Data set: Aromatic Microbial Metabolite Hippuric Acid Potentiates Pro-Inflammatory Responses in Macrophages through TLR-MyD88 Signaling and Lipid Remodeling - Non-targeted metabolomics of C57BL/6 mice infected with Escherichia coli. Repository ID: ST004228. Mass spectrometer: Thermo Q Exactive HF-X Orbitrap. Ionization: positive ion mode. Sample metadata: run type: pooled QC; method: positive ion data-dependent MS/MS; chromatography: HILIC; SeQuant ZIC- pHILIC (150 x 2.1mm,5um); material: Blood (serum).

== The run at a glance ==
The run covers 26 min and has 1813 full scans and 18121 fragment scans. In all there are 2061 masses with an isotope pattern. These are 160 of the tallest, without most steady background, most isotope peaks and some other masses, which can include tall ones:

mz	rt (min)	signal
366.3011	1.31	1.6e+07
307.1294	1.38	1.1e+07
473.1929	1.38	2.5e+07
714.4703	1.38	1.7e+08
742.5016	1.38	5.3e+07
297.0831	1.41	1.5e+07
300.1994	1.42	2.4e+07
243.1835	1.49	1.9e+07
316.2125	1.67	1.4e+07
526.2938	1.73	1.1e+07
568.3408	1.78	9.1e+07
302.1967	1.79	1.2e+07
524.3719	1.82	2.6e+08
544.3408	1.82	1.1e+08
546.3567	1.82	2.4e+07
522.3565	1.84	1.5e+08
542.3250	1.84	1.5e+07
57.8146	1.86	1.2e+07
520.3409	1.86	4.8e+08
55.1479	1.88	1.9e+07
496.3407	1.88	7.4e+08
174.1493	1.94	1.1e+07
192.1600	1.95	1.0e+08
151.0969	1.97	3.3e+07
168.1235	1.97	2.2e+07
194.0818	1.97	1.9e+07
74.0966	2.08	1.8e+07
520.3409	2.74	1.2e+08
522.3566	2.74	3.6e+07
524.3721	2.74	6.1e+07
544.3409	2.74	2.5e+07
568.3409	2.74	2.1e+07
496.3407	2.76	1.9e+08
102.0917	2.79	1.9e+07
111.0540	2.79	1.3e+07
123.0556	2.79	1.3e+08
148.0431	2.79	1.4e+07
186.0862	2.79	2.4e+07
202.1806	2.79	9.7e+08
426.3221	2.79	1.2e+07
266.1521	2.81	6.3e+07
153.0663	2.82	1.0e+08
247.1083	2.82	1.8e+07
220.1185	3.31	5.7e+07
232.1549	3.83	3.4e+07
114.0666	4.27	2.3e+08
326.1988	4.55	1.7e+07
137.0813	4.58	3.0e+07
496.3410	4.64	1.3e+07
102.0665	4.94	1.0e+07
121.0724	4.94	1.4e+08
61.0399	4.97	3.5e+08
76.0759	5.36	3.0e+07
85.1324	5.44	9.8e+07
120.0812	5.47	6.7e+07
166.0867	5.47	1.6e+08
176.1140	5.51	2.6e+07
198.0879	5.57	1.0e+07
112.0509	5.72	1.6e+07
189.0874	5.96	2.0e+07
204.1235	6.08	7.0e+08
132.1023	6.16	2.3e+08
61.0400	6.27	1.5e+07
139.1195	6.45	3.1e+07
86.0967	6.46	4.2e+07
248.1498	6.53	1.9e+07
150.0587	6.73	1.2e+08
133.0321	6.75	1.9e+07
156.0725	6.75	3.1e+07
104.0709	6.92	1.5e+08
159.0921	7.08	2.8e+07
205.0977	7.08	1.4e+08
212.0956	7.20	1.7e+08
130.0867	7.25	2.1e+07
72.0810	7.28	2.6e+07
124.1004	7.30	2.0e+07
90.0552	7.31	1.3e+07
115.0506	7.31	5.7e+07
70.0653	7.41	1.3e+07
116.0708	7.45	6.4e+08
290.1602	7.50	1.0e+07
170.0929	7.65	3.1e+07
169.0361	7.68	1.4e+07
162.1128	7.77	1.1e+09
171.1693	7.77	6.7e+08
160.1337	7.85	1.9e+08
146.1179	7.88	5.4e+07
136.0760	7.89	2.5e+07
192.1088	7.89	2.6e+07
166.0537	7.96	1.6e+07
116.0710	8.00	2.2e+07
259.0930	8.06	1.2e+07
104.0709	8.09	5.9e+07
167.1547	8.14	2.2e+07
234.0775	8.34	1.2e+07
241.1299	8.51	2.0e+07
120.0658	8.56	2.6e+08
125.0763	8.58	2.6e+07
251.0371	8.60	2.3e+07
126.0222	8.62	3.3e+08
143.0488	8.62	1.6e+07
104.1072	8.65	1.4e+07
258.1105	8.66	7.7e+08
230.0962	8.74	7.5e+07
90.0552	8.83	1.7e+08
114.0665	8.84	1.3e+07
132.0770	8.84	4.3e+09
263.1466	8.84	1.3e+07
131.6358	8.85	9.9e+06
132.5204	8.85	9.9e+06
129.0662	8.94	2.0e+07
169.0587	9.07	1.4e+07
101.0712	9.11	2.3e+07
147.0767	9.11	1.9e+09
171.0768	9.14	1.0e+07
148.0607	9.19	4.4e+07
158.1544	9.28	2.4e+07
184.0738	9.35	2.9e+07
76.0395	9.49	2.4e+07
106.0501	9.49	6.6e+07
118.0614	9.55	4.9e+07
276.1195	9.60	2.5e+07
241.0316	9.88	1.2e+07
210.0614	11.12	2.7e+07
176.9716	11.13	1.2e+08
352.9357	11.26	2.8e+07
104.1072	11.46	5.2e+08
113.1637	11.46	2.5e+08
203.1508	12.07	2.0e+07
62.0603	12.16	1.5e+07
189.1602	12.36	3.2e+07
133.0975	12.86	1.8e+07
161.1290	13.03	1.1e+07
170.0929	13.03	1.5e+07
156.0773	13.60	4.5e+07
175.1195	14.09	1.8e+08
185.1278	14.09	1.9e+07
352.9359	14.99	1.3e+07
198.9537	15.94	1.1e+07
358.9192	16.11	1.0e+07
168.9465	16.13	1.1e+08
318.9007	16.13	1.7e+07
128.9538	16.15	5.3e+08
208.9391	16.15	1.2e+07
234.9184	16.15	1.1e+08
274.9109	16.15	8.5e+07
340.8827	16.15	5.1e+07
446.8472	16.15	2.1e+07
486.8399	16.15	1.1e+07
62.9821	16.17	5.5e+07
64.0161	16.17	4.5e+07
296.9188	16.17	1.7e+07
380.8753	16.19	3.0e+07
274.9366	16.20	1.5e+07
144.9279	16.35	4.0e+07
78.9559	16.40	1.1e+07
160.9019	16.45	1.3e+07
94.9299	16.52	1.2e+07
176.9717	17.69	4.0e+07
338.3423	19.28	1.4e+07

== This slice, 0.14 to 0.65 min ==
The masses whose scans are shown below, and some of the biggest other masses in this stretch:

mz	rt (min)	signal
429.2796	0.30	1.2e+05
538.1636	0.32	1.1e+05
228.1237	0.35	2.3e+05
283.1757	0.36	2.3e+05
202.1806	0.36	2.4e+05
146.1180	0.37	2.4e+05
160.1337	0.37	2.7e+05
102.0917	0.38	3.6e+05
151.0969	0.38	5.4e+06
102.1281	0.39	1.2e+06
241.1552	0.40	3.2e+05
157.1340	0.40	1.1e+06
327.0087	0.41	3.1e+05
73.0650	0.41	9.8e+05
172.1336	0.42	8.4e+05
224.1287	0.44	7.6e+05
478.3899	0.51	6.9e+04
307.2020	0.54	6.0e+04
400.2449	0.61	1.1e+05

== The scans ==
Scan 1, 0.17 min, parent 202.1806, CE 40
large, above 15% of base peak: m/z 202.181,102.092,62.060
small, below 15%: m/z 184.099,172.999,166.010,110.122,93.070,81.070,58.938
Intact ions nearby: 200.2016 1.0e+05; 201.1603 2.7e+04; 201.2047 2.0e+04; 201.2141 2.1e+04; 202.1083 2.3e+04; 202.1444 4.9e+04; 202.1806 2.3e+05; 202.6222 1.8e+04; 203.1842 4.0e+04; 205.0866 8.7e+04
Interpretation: [M+H]+ of C11H23NO2; a weak lead is 4-Hydroxy-1-(2-hydroxyethyl)-2,2,6,6-tetramethylpiperidine, CC1(C)CC(O)CC(C)(C)N1CCO or something close to it. (p = 0.68).
Annotated peaks: 62.060 C2H8NO+; 81.070 C6H9+; 93.070 C7H9+; 102.092 C5H12NO+; 202.181 C11H24NO2+ precursor
Candidates for C11H23NO2 [M+H]+, with the chance of each: 4-Hydroxy-1-(2-hydroxyethyl)-2,2,6,6-tetramethylpiperidine, CC1(C)CC(O)CC(C)(C)N1CCO: 0.31; 1-(methoxymethyl)-2,2,6,6-tetramethylpiperidin-4-ol, COCN1C(C)(C)CC(O)CC1(C)C: 0.03; none of these: 0.66

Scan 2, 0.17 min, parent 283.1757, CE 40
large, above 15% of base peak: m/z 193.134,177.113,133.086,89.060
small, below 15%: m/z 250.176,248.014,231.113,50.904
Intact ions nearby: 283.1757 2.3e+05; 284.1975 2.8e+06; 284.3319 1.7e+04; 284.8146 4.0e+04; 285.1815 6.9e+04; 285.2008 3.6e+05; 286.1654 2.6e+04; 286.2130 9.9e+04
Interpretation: [M+H]+ of C12H26O7; probably Hexaethylene glycol, OCCOCCOCCOCCOCCOCCO or a near isomer. (p = 0.79).
Annotated peaks: 89.060 C4H9O2+; 133.086 C6H13O3+; 177.113 C8H17O4+
Candidates for C12H26O7 [M+H]+, with the chance of each: Hexaethylene glycol, OCCOCCOCCOCCOCCOCCO: 0.40; none of these: 0.60

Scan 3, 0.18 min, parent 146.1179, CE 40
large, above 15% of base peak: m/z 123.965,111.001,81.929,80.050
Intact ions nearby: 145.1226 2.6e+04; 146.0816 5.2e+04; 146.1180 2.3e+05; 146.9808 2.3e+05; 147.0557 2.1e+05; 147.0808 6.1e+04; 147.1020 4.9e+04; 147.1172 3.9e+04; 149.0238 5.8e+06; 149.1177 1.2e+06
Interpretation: Ion formula C7H16NO2+; adduct and structure open. Some main peaks are unassigned, so the spectrum may be mixed.

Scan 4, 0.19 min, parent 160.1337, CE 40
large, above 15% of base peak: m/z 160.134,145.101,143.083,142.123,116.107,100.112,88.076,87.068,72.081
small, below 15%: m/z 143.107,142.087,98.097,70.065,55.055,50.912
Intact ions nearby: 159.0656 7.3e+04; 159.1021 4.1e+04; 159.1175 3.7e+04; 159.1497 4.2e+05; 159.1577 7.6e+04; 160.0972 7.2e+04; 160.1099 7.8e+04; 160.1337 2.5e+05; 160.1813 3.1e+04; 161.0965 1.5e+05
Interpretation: Ion formula C8H18NO2+; adduct and structure open. (p = 1.00).
Annotated peaks: 55.055 C4H7+; 70.065 C4H8N+ loss of C4H10O2; 72.081 C4H10N+ loss of C4H8O2; 88.076 C4H10NO+ loss of C4H8O; 98.097 C6H12N+ loss of C2H6O2; 100.112 C6H14N+ loss of C2H4O2; 116.107 C6H14NO+ loss of C2H4O; 142.123 C8H16NO+ loss of H2O; 143.107 C8H15O2+ loss of NH3; 160.134 C8H18NO2+ precursor

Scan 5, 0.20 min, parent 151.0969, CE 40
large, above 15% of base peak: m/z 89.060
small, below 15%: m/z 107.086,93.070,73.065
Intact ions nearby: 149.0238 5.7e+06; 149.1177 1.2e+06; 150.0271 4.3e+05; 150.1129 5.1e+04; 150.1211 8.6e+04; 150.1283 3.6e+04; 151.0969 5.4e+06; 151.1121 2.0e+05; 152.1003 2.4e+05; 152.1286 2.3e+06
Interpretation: Ion C6H15O4+, likely [M+H]+ of C6H14O4; structure open. (p = 0.78).
Annotated peaks: 89.060 C4H9O2+ loss of C2H6O2
Candidates for C6H14O4 [M+H]+, with the chance of each: Triethylene glycol, OCCOCCOCCO: 0.41; none of these: 0.59

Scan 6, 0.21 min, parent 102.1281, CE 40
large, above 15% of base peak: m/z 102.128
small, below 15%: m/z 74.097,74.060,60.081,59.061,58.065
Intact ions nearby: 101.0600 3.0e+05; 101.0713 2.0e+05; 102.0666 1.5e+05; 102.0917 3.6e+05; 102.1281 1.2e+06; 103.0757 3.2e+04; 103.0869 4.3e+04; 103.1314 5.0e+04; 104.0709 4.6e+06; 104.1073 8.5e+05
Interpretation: Ion formula C6H16N+; adduct and structure open. (p = 1.00).
Annotated peaks: 58.065 C3H8N+ loss of C3H8; 60.081 C3H10N+ loss of C3H6; 74.097 C4H12N+ loss of C2H4; 102.128 C6H16N+ precursor

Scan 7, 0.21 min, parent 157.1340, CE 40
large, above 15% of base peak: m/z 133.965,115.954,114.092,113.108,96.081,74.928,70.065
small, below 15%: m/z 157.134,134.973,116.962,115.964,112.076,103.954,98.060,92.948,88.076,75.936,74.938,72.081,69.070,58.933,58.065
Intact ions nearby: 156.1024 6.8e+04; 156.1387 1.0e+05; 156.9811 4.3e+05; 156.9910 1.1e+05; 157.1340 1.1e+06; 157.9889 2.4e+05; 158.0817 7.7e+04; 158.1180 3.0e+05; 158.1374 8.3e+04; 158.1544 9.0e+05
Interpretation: Ion formula C8H17N2O+; adduct and structure open. (p = 0.95).
Annotated peaks: 58.065 C3H8N+ loss of C5H9NO; 70.065 C4H8N+ loss of C4H9NO; 72.081 C4H10N+ loss of C4H7NO; 88.076 C4H10NO+ loss of C4H7N; 96.081 C6H10N+ loss of C2H7NO; 113.108 C6H13N2+ loss of C2H4O; 114.092 C6H12NO+ loss of C2H5N; 157.134 C8H17N2O+ precursor

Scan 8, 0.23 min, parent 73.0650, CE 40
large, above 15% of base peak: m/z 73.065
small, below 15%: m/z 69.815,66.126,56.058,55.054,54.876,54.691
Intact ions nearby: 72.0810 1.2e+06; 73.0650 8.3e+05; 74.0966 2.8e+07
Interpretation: Ion formula C4H9O+; adduct and structure open. May be an in-source fragment.

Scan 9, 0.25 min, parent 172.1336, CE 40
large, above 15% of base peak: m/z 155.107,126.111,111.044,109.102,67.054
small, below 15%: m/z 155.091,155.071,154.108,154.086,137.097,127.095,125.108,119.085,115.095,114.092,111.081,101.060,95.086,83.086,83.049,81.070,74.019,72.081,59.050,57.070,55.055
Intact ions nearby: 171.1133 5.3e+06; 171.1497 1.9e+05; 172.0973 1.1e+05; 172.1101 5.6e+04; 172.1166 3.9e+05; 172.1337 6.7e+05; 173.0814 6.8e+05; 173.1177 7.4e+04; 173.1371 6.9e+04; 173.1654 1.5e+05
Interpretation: Ion formula C9H18NO2+; adduct and structure open. (p = 1.00).
Annotated peaks: 55.055 C4H7+; 57.070 C4H9+; 59.050 C3H7O+; 67.054 C5H7+; 81.070 C6H9+ loss of C3H9NO2; 83.049 C5H7O+ loss of C4H11NO; 83.086 C6H11+ loss of C3H7NO2; 95.086 C7H11+ loss of C2H7NO2; 101.060 C5H9O2+ loss of C4H9N; 109.102 C8H13+ loss of CH5NO2; 111.081 C7H11O+ loss of C2H7NO; 119.085 C9H11+ loss of 2 H2O + NH3; 137.097 C9H13O+ loss of H2O + NH3; 155.107 C9H15O2+ loss of NH3

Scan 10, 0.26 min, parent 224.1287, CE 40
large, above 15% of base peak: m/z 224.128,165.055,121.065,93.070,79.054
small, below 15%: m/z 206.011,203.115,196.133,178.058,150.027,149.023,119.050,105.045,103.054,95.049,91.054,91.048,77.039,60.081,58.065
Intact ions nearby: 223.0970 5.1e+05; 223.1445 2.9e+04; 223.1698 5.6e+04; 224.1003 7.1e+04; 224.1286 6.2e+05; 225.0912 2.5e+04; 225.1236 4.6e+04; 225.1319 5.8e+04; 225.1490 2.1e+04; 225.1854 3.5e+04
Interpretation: Ion formula C12H18NO3+; adduct and structure open. (p = 1.00).
Annotated peaks: 58.065 C3H8N+; 60.081 C3H10N+; 79.054 C6H7+; 91.054 C7H7+; 93.070 C7H9+; 95.049 C6H7O+; 103.054 C8H7+; 119.050 C8H7O+; 121.065 C8H9O+; 165.055 C9H9O3+ loss of C3H9N; 196.133 C11H18NO2+ loss of CO; 224.128 C12H18NO3+ precursor
Candidates for C12H18NO3 [M]+, with the chance of each: tyrosine betaine, C[N+](C)(C)C(Cc1ccc(O)cc1)C(=O)O: 0.10; C[N+](C)(C)CC(OC(=O)O)c1ccccc1 (in silico): 0.05; none of these: 0.85

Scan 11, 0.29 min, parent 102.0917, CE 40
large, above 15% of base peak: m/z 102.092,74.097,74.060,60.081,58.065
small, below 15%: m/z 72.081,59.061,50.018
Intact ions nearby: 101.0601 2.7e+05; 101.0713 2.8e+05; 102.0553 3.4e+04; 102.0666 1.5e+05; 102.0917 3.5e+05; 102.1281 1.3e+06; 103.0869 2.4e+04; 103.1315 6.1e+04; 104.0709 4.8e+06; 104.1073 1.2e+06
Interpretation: Ion formula C5H12NO+; adduct and structure open. (p = 0.94).
Annotated peaks: 58.065 C3H8N+ loss of C2H4O; 60.081 C3H10N+ loss of C2H2O; 72.081 C4H10N+ loss of CH2O; 74.060 C3H8NO+ loss of C2H4; 74.097 C4H12N+ loss of CO; 102.092 C5H12NO+ precursor

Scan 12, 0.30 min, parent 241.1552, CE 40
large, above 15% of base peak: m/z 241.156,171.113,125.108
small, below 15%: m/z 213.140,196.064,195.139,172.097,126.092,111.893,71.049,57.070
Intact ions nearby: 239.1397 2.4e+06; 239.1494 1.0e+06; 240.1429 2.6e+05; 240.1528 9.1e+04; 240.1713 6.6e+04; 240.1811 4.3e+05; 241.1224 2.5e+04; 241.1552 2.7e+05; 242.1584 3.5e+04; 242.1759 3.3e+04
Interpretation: Ion formula C12H21N2O3+; adduct and structure open. (p = 0.91).
Annotated peaks: 125.108 C7H13N2+; 126.092 C7H12NO+; 171.113 C8H15N2O2+ loss of C4H6O; 241.156 C12H21N2O3+ precursor

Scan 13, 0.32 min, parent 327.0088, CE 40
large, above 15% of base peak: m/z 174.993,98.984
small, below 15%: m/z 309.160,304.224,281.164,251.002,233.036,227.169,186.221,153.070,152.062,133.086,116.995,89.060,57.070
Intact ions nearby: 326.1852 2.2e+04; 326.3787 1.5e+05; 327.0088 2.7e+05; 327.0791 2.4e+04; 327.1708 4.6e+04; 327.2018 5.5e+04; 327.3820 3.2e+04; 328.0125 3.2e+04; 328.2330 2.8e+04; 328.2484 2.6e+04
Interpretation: Ion formula C9H19Cl3O4P+; adduct and structure open. (p = 0.98). Likely class: Organic phosphoric acids and derivatives.
Annotated peaks: 57.070 C4H9+
Candidates for C9H18Cl3O4P [M+H]+, with the chance of each: Tris(1-chloro-2-propyl)phosphate, CC(CCl)OP(=O)(OC(C)CCl)OC(C)CCl: 0.28; bis(1-chloropropan-2-yl) 2-chloropropyl phosphate, CC(Cl)COP(=O)(OC(C)CCl)OC(C)CCl: 0.05; Tris(2-chloropropyl) phosphate, CC(Cl)COP(=O)(OCC(C)Cl)OCC(C)Cl: 0.04; none of these: 0.63

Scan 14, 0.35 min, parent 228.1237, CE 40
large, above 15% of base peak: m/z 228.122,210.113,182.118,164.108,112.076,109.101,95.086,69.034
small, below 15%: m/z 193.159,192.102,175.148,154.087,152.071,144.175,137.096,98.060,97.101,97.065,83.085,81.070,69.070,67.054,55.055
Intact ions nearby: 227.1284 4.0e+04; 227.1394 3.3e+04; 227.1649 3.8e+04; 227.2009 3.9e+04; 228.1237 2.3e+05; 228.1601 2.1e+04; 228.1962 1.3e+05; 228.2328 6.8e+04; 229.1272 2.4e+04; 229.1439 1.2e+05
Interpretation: Ion formula C11H18NO4+; adduct and structure open. (p = 1.00).
Annotated peaks: 55.055 C4H7+; 67.054 C5H7+; 69.034 C4H5O+; 69.070 C5H9+; 81.070 C6H9+; 83.085 C6H11+; 95.086 C7H11+; 97.065 C6H9O+; 97.101 C7H13+; 98.060 C5H8NO+; 109.101 C8H13+; 112.076 C6H10NO+; 137.096 C9H13O+ loss of C2H5NO3; 152.071 C8H10NO2+ loss of C3H8O2; 154.087 C8H12NO2+ loss of C3H6O2; 164.108 C10H14NO+ loss of CH2O2 + H2O; 182.118 C10H16NO2+ loss of CH2O2; 192.102 C11H14NO2+ loss of 2 H2O; 210.113 C11H16NO3+ loss of H2O; 228.122 C11H18NO4+ precursor

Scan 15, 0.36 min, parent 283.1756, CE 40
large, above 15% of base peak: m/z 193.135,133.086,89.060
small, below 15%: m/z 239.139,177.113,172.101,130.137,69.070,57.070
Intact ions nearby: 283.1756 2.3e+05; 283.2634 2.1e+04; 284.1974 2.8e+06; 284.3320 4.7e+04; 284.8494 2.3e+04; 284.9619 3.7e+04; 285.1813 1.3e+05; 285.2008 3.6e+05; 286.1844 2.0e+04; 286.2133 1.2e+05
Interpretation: Hexaethylene glycol, OCCOCCOCCOCCOCCOCCO or a close isomer (C12H26O7, [M+H]+). (p = 0.91). Likely class: Organooxygen compounds.
Annotated peaks: 57.070 C4H9+; 69.070 C5H9+; 89.060 C4H9O2+; 133.086 C6H13O3+; 177.113 C8H17O4+
Candidates for C12H26O7 [M+H]+, with the chance of each: Hexaethylene glycol, OCCOCCOCCOCCOCCOCCO: 0.46; none of these: 0.54

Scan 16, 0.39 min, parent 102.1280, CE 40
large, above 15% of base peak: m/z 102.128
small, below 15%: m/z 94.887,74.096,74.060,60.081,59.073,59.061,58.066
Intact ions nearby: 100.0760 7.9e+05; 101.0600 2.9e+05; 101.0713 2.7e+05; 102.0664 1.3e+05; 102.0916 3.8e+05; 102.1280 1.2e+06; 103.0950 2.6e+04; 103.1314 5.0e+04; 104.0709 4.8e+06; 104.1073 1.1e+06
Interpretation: Ion formula C6H16N+; adduct and structure open. (p = 1.00). Likely class: Organonitrogen compounds.
Annotated peaks: 58.066 C3H8N+ loss of C3H8; 60.081 C3H10N+ loss of C3H6; 74.096 C4H12N+ loss of C2H4; 102.128 C6H16N+ precursor

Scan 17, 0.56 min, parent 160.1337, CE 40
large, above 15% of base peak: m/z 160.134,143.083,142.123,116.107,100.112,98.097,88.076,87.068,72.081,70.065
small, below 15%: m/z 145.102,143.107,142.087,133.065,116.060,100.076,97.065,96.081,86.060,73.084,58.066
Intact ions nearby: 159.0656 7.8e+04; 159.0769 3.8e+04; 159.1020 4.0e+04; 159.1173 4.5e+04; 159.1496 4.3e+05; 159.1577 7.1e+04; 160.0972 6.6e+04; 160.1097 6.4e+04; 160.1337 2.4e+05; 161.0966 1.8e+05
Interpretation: Ion formula C8H18NO2+; adduct and structure open. (p = 1.00).
Annotated peaks: 58.066 C3H8N+; 70.065 C4H8N+ loss of C4H10O2; 72.081 C4H10N+ loss of C4H8O2; 86.060 C4H8NO+ loss of C4H10O; 88.076 C4H10NO+ loss of C4H8O; 96.081 C6H10N+; 97.065 C6H9O+; 98.097 C6H12N+ loss of C2H6O2; 100.076 C5H10NO+ loss of C3H8O; 100.112 C6H14N+ loss of C2H4O2; 116.107 C6H14NO+ loss of C2H4O; 142.123 C8H16NO+ loss of H2O; 143.107 C8H15O2+ loss of NH3; 160.134 C8H18NO2+ precursor

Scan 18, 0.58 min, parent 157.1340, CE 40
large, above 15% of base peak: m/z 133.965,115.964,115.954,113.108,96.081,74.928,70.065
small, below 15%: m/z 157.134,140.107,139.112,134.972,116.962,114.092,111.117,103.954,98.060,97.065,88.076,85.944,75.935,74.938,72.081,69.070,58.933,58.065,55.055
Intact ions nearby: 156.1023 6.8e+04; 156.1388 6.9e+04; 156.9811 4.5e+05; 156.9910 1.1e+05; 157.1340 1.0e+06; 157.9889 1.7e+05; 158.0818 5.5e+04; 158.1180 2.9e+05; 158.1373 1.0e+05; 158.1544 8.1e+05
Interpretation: Ion formula C8H17N2O+; adduct and structure open. (p = 0.95).
Annotated peaks: 58.065 C3H8N+ loss of C5H9NO; 69.070 C5H9+ loss of C3H8N2O; 70.065 C4H8N+ loss of C4H9NO; 72.081 C4H10N+ loss of C4H7NO; 88.076 C4H10NO+ loss of C4H7N; 96.081 C6H10N+ loss of C2H7NO; 98.060 C5H8NO+ loss of C3H9N; 113.108 C6H13N2+ loss of C2H4O; 114.092 C6H12NO+ loss of C2H5N; 157.134 C8H17N2O+ precursor

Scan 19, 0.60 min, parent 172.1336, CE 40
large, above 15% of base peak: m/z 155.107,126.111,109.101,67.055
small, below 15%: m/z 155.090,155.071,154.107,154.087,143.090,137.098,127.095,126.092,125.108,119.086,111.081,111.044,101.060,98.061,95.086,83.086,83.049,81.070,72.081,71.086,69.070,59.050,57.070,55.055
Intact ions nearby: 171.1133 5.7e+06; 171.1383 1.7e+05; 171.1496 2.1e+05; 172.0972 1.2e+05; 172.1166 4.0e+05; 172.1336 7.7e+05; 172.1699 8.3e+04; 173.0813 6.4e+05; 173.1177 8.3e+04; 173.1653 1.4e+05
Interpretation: Ion formula C9H18NO2+; adduct and structure open. (p = 1.00).
Annotated peaks: 55.055 C4H7+; 57.070 C4H9+; 59.050 C3H7O+; 67.055 C5H7+; 81.070 C6H9+ loss of C3H9NO2; 83.049 C5H7O+ loss of C4H11NO; 83.086 C6H11+ loss of C3H7NO2; 95.086 C7H11+ loss of C2H7NO2; 101.060 C5H9O2+ loss of C4H9N; 109.101 C8H13+ loss of CH5NO2; 111.081 C7H11O+ loss of C2H7NO; 119.086 C9H11+ loss of 2 H2O + NH3; 155.107 C9H15O2+ loss of NH3

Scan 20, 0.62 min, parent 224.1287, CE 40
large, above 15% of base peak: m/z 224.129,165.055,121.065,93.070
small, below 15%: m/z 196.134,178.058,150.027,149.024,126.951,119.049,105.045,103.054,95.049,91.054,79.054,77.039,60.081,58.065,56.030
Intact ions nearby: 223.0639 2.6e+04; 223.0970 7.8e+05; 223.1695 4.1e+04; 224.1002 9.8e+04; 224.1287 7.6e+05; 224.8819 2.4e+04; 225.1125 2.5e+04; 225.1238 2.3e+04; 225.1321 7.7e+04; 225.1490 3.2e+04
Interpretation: Ion formula C12H18NO3+; adduct and structure open. (p = 1.00).
Annotated peaks: 58.065 C3H8N+; 60.081 C3H10N+; 77.039 C6H5+; 79.054 C6H7+; 91.054 C7H7+; 93.070 C7H9+; 95.049 C6H7O+; 103.054 C8H7+; 119.049 C8H7O+; 121.065 C8H9O+; 165.055 C9H9O3+ loss of C3H9N; 224.129 C12H18NO3+ precursor
Candidates for C12H18NO3 [M]+, with the chance of each: tyrosine betaine, C[N+](C)(C)C(Cc1ccc(O)cc1)C(=O)O: 0.10; C[N+](C)(C)CC(OC(=O)O)c1ccccc1 (in silico): 0.05; none of these: 0.85

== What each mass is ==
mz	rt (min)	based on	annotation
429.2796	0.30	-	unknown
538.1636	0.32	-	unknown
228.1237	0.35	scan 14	C11H18NO4+
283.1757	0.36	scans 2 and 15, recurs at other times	likely Hexaethylene glycol or an isomer, C12H26O7 [M+H]+, usually a lab contaminant (perhaps background, or a peak's tail)
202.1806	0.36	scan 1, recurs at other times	tentatively 4-Hydroxy-1-(2-hydroxyethyl)-2,2,6,6-tetramethylpiperidine or an isomer, C11H23NO2 [M+H]+, usually a lab contaminant (perhaps background, or a peak's tail)
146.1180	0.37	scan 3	probably C7H16NO2+ (the spectrum may be mixed)
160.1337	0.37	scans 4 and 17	C8H18NO2+
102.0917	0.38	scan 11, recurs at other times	C5H12NO+ (perhaps background, or a peak's tail)
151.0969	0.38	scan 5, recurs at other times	probably C6H14O4 [M+H]+ (perhaps background, or a peak's tail)
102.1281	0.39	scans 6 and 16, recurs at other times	C6H16N+ (perhaps background, or a peak's tail)
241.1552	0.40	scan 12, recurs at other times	C12H21N2O3+ (perhaps background, or a peak's tail)
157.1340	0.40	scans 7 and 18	C8H17N2O+
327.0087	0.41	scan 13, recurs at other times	C9H19Cl3O4P+ (perhaps background, or a peak's tail)
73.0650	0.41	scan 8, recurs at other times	probably C4H9O+ (perhaps background, or a peak's tail)
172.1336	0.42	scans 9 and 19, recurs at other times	C9H18NO2+ (perhaps background, or a peak's tail)
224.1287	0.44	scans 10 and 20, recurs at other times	C12H18NO3+ (perhaps background, or a peak's tail)
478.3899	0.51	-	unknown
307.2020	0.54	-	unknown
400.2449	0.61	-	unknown